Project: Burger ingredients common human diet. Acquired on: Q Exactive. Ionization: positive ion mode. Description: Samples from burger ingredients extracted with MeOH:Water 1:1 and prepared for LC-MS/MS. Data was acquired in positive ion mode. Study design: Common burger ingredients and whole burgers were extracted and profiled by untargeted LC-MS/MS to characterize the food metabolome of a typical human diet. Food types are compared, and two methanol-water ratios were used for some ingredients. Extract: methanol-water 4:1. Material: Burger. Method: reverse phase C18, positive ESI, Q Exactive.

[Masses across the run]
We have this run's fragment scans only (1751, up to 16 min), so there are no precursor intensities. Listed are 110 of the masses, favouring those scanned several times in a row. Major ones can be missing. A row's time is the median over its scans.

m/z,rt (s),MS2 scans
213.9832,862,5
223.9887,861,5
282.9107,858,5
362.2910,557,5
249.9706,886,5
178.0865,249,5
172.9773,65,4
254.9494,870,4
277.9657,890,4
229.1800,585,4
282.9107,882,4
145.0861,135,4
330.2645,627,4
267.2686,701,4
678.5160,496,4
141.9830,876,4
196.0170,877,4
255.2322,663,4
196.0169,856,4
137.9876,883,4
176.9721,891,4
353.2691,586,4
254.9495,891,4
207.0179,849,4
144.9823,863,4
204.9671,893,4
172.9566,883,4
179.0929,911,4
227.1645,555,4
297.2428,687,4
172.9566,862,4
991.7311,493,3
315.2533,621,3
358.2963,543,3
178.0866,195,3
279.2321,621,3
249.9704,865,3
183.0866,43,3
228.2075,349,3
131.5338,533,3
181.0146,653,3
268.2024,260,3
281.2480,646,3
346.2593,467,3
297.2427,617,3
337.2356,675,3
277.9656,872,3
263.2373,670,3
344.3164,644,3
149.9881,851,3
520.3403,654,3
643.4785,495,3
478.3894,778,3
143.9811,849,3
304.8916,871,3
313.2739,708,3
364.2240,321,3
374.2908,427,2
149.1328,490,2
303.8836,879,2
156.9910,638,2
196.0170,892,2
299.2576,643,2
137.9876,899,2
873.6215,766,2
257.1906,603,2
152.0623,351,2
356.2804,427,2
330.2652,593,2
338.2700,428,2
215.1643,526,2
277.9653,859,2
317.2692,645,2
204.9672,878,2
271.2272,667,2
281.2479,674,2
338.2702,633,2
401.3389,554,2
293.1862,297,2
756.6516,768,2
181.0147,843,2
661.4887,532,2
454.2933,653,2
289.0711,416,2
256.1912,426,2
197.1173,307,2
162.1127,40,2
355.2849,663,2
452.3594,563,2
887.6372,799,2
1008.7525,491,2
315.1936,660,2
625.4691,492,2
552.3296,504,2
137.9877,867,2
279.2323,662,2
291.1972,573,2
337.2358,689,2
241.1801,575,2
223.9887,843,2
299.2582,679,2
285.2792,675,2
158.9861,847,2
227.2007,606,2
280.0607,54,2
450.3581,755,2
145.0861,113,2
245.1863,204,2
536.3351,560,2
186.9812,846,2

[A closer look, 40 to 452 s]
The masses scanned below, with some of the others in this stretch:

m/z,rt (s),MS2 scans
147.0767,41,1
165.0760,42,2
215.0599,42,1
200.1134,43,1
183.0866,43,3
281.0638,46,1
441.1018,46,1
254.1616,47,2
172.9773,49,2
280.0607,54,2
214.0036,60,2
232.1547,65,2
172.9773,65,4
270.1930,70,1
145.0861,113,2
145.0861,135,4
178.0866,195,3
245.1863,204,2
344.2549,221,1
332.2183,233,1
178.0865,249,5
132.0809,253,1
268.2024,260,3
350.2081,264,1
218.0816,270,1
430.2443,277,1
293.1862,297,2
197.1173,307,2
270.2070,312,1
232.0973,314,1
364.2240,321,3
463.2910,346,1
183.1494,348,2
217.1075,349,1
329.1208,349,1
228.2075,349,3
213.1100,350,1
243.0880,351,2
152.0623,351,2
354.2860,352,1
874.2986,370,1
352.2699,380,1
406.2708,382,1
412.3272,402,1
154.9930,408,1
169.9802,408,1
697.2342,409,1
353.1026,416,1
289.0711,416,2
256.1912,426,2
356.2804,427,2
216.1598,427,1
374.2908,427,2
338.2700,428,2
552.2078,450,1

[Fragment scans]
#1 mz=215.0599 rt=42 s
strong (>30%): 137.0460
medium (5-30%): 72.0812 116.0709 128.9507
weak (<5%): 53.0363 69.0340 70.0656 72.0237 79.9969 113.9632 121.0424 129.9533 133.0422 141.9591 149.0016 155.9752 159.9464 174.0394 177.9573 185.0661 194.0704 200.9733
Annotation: Low-mass fragments fit 137.0460 C5H5N4O+, 72.0812 C4H10N+. Ranked ion formulas (unconfirmed): C7H11N4O2S+, score 0.29.

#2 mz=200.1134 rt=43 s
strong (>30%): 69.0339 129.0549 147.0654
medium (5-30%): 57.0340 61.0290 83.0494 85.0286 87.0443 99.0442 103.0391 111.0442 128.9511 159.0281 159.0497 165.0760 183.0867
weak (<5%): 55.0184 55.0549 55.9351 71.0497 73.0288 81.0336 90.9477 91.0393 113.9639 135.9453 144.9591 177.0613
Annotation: Fragments: 165.0760 C6H13O5+, 147.0654 C6H11O4+, 129.0549 C6H9O3+, 111.0442 C6H7O2+, 99.0442 C5H7O2+, 69.0339 C4H5O+. [M+NH4]+ of C6H14O6. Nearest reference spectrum Mannitol, OCC(O)C(O)C(O)C(O)CO; the fit is partial, so an isomer is as likely. (Organooxygen compounds)

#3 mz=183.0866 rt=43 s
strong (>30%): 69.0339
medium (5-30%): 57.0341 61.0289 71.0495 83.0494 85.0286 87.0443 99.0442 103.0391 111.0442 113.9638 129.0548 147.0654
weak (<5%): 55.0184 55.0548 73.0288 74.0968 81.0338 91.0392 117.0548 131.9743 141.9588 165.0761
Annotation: Appears at about the same time as scan 2, and together they fit one molecule, C6H14O6, as [M+NH4]+ there and [M+H]+ here. Assigned ions: 99.0442 C5H7O2+, 85.0286 C4H5O2+, 83.0494 C5H7O+, 69.0339 C4H5O+. Level 3: C6H14O6 | [M+H]+ | Mannitol or isomer | OCC(O)C(O)C(O)C(O)CO

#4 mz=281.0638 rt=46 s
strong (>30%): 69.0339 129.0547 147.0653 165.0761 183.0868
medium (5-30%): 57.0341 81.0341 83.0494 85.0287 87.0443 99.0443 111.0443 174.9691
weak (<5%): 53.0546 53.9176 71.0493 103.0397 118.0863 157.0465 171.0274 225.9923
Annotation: Assigned product ions: 147.0653 C6H11O4+, 69.0339 C4H5O+. Formula only (level 4): ion C6H18O10P+; adduct uncertain.

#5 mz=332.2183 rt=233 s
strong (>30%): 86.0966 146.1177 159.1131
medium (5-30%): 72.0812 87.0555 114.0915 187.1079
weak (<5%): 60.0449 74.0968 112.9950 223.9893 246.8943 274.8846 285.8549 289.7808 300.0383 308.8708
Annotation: Assigned ions: 187.1079 C8H15N2O3+, 159.1131 C7H15N2O2+, 146.1177 C7H16NO2+, 114.0915 C6H12NO+, 86.0966 C5H12N+, 72.0812 C4H10N+. Likely formula C15H29N3O5 ([M+H]+, ion C15H30N3O5+).

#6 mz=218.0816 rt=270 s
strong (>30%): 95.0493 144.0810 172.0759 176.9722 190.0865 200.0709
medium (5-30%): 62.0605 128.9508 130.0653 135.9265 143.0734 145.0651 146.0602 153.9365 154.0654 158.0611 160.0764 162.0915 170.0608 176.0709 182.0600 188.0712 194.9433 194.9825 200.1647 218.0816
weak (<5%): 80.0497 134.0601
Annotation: Composition C12H12NO3+; not identified further.

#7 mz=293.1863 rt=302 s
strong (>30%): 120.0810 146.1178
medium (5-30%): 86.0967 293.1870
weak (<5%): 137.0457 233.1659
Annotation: Likely formula C16H24N2O3 ([M+H]+, ion C16H25N2O3+).
Structure candidates for C16H24N2O3 [M+H]+, most likely first:
COC(=O)C(CC(C)C)NC(=O)C(N)Cc1ccccc1 46%
COC(=O)C(Cc1ccccc1)NC(=O)C(N)CC(C)C 7%
CCC(C)C(NC(=O)C(N)Cc1ccccc1)C(=O)OC (in silico) 3%
none of these 44%

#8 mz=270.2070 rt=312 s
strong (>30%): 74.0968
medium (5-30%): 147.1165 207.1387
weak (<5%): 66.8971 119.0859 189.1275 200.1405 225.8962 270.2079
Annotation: Composition C15H28NO3+; not identified further. A better scan would help confirm this.

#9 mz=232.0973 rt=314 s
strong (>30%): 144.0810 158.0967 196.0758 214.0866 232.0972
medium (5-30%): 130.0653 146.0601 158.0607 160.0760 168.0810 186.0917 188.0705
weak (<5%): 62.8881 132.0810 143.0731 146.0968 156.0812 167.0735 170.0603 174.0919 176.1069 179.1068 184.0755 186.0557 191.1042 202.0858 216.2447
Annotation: Assigned product ions: 214.0866 C13H12NO2+, 196.0758 C13H10NO+, 144.0810 C10H10N+. Likely formula C13H13NO3 ([M+H]+, ion C13H14NO3+).

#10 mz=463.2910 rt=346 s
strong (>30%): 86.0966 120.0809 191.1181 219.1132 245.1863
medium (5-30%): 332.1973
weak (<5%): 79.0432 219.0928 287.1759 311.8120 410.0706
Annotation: Likely formula C24H38N4O5 ([M+H]+, ion C24H39N4O5+). Likely class: Polypeptides.
Structure candidates for C24H38N4O5 [M+H]+, most likely first:
CC(C)CC(NC(=O)C(CC(C)C)NC(=O)C(Cc1ccccc1)NC(=O)C(C)N)C(=O)O (in silico) 14%
CCC(C)C(NC(=O)C(CC(C)C)NC(=O)C(Cc1ccccc1)NC(=O)C(C)N)C(=O)O (in silico) 4%
none of these 82%

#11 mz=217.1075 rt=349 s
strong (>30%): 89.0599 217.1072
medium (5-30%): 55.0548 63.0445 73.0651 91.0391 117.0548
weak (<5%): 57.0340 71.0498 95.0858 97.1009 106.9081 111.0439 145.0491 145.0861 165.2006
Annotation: Assigned ions: 89.0599 C4H9O2+, 73.0651 C4H9O+, 55.0548 C4H7+. Formula only (level 4): C10H16O5, [M+H]+.

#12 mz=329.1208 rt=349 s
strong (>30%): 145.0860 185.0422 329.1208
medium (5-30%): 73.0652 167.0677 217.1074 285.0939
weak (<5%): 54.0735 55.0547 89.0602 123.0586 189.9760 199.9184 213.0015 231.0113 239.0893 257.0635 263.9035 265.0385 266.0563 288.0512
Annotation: Likely formula C13H22O8 ([M+Na]+, ion C13H22NaO8+).

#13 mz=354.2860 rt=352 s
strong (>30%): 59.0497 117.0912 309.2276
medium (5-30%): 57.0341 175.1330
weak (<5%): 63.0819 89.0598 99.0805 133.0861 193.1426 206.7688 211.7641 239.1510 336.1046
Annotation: Likely formula C17H36O6 ([M+NH4]+, ion C17H40NO6+).
Structure candidates for C17H36O6 [M+NH4]+, most likely first:
CCOCC(C)OCC(C)OCC(C)OCC(C)OCC(C)O 46%
CCOC(C)COC(C)COC(C)COC(C)COC(C)CO 29%
none of these 25%

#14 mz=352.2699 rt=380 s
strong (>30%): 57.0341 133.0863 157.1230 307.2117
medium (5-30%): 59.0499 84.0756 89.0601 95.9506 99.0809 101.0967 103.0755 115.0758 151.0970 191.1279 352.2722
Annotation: Fragments: 307.2117 C15H31O6+, 157.1230 C9H17O2+, 133.0863 C6H13O3+, 57.0341 C3H5O+. Ion formula probably C17H38NO6+.

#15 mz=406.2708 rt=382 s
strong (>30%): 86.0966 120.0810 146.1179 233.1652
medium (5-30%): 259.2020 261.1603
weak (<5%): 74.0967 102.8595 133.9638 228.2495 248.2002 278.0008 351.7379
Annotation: Assigned product ions: 233.1652 C14H21N2O+, 146.1179 C7H16NO2+, 120.0810 C8H10N+, 86.0966 C5H12N+. Likely formula C22H35N3O4 ([M+H]+, ion C22H36N3O4+). Likely class: Polypeptides.

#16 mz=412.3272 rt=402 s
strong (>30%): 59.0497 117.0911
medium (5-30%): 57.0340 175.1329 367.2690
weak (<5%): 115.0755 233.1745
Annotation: Likely formula C20H42O7 ([M+NH4]+, ion C20H46NO7+). Likely class: Organooxygen compounds.
Structure candidates for C20H42O7 [M+NH4]+, most likely first:
CCOC(C)COC(C)COC(C)COC(C)COC(C)COC(C)CO 24%
CCOCC(C)OCC(C)OCC(C)OCC(C)OCC(C)OCC(C)O 20%
none of these 56%

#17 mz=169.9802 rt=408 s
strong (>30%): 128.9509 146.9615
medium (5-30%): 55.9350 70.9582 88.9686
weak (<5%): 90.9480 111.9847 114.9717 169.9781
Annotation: Likely inorganic or metal-containing ion.

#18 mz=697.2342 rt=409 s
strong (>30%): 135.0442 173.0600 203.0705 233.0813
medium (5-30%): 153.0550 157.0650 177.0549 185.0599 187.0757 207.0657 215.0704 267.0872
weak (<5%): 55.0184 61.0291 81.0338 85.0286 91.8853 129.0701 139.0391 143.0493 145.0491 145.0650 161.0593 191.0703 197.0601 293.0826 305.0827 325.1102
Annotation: Composition C32H41O17+; not identified further.

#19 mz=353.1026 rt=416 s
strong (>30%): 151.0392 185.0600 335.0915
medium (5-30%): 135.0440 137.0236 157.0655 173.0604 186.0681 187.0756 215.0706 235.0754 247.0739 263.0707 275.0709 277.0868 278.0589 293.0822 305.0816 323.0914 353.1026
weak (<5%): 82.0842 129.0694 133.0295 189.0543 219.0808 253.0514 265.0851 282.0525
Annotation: Fragments: 335.0915 C20H15O5+, 185.0600 C12H9O2+, 151.0392 C8H7O3+. Composition C20H17O6+; not identified further.

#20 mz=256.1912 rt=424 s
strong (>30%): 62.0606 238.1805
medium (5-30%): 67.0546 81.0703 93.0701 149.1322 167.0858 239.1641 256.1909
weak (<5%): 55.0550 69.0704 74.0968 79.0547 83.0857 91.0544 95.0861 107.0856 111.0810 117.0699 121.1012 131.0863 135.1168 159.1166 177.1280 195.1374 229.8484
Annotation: Composition C14H26NO3+; not identified further.

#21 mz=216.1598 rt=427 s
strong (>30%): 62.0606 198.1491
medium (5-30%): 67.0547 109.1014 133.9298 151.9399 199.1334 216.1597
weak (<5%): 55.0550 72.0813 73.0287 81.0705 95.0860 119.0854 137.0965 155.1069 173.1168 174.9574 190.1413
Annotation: Assigned product ions: 199.1334 C11H19O3+, 198.1491 C11H20NO2+, 109.1014 C8H13+, 62.0606 C2H8NO+. Composition C11H22NO3+; not identified further. May be an in-source fragment.

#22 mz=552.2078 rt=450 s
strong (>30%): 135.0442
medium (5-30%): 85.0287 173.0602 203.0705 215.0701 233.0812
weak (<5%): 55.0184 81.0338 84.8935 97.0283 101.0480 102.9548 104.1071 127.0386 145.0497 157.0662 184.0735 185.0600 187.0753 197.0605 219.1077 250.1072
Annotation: Fragments: 233.0812 C13H13O4+, 215.0701 C13H11O3+, 203.0705 C12H11O3+, 173.0602 C11H9O2+, 135.0442 C8H7O2+, 85.0287 C4H5O2+. [M+NH4]+ of C26H30O12; a weak lead is COc1cc(OC2OCC3C(c4ccc5c(c4)OCO5)OCC23)ccc1OC1OC(CO)C(O)C(O)C1O or something close to it.

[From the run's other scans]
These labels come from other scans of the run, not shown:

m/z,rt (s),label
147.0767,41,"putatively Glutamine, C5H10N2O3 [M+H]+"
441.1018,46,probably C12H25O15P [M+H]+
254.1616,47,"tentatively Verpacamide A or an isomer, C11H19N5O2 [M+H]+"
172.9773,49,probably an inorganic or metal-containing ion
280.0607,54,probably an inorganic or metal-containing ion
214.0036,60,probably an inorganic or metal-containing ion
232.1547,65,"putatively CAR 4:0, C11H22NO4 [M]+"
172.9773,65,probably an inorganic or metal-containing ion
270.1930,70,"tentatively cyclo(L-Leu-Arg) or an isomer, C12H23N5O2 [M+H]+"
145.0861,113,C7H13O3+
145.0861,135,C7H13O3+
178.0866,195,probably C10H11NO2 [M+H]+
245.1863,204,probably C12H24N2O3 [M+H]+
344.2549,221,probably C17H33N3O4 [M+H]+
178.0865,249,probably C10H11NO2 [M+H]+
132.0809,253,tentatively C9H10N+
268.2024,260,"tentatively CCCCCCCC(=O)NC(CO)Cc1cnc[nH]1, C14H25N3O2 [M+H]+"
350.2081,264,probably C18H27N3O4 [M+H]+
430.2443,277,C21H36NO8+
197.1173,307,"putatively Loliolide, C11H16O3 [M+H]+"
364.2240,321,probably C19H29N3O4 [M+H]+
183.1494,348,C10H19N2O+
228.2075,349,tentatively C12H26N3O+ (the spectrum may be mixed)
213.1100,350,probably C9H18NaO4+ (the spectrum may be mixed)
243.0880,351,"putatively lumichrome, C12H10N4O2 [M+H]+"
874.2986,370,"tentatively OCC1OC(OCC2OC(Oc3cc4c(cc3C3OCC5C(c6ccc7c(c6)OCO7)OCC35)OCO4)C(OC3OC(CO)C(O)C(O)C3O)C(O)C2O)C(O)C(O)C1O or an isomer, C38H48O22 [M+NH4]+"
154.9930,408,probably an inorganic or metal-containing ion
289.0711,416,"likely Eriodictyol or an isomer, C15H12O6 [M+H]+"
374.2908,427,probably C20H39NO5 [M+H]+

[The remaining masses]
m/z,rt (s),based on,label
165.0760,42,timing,probably [M+H-H2O]+ of the molecule that gives 183.0866 (tentatively Mannitol or an isomer)
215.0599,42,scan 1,unknown
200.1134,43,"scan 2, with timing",probably [M+NH4]+ of the molecule that gives 183.0866 (tentatively Mannitol or an isomer)
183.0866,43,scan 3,"tentatively Mannitol or an isomer, C6H14O6 [M+H]+"
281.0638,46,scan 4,C6H18O10P+
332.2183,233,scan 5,probably C15H29N3O5 [M+H]+
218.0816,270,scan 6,C12H12NO3+
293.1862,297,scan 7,probably C16H24N2O3 [M+H]+
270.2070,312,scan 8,probably C15H28NO3+
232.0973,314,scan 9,probably C13H13NO3 [M+H]+
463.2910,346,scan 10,probably C24H38N4O5 [M+H]+
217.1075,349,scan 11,probably C10H16O5 [M+H]+
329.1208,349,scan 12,probably C13H22O8 [M+Na]+
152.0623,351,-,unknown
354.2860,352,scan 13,probably C17H36O6 [M+NH4]+
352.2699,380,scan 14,tentatively C17H38NO6+
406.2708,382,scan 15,probably C22H35N3O4 [M+H]+
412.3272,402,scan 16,probably C20H42O7 [M+NH4]+
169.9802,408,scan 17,probably an inorganic or metal-containing ion
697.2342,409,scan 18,C32H41O17+
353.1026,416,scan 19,C20H17O6+
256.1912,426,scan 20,C14H26NO3+
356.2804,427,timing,probably [M+H-H2O]+ of the molecule that gives 374.2908 (C20H39NO5)
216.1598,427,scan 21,C11H22NO3+
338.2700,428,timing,probably [M+H-2H2O]+ of the molecule that gives 374.2908 (C20H39NO5)
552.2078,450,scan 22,"tentatively COc1cc(OC2OCC3C(c4ccc5c(c4)OCO5)OCC23)ccc1OC1OC(CO)C(O)C(O)C1O or an isomer, C26H30O12 [M+NH4]+"

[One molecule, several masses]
- At 43 s, 3 masses probably come from one molecule, tentatively Mannitol or an isomer (C6H14O6): 183.0866 [M+H]+, 200.1134 [M+NH4]+ and 165.0760 [M+H-H2O]+.
- At 427 s, 3 masses probably come from one molecule, C20H39NO5: 374.2908 [M+H]+, 356.2804 [M+H-H2O]+ and 338.2700 [M+H-2H2O]+.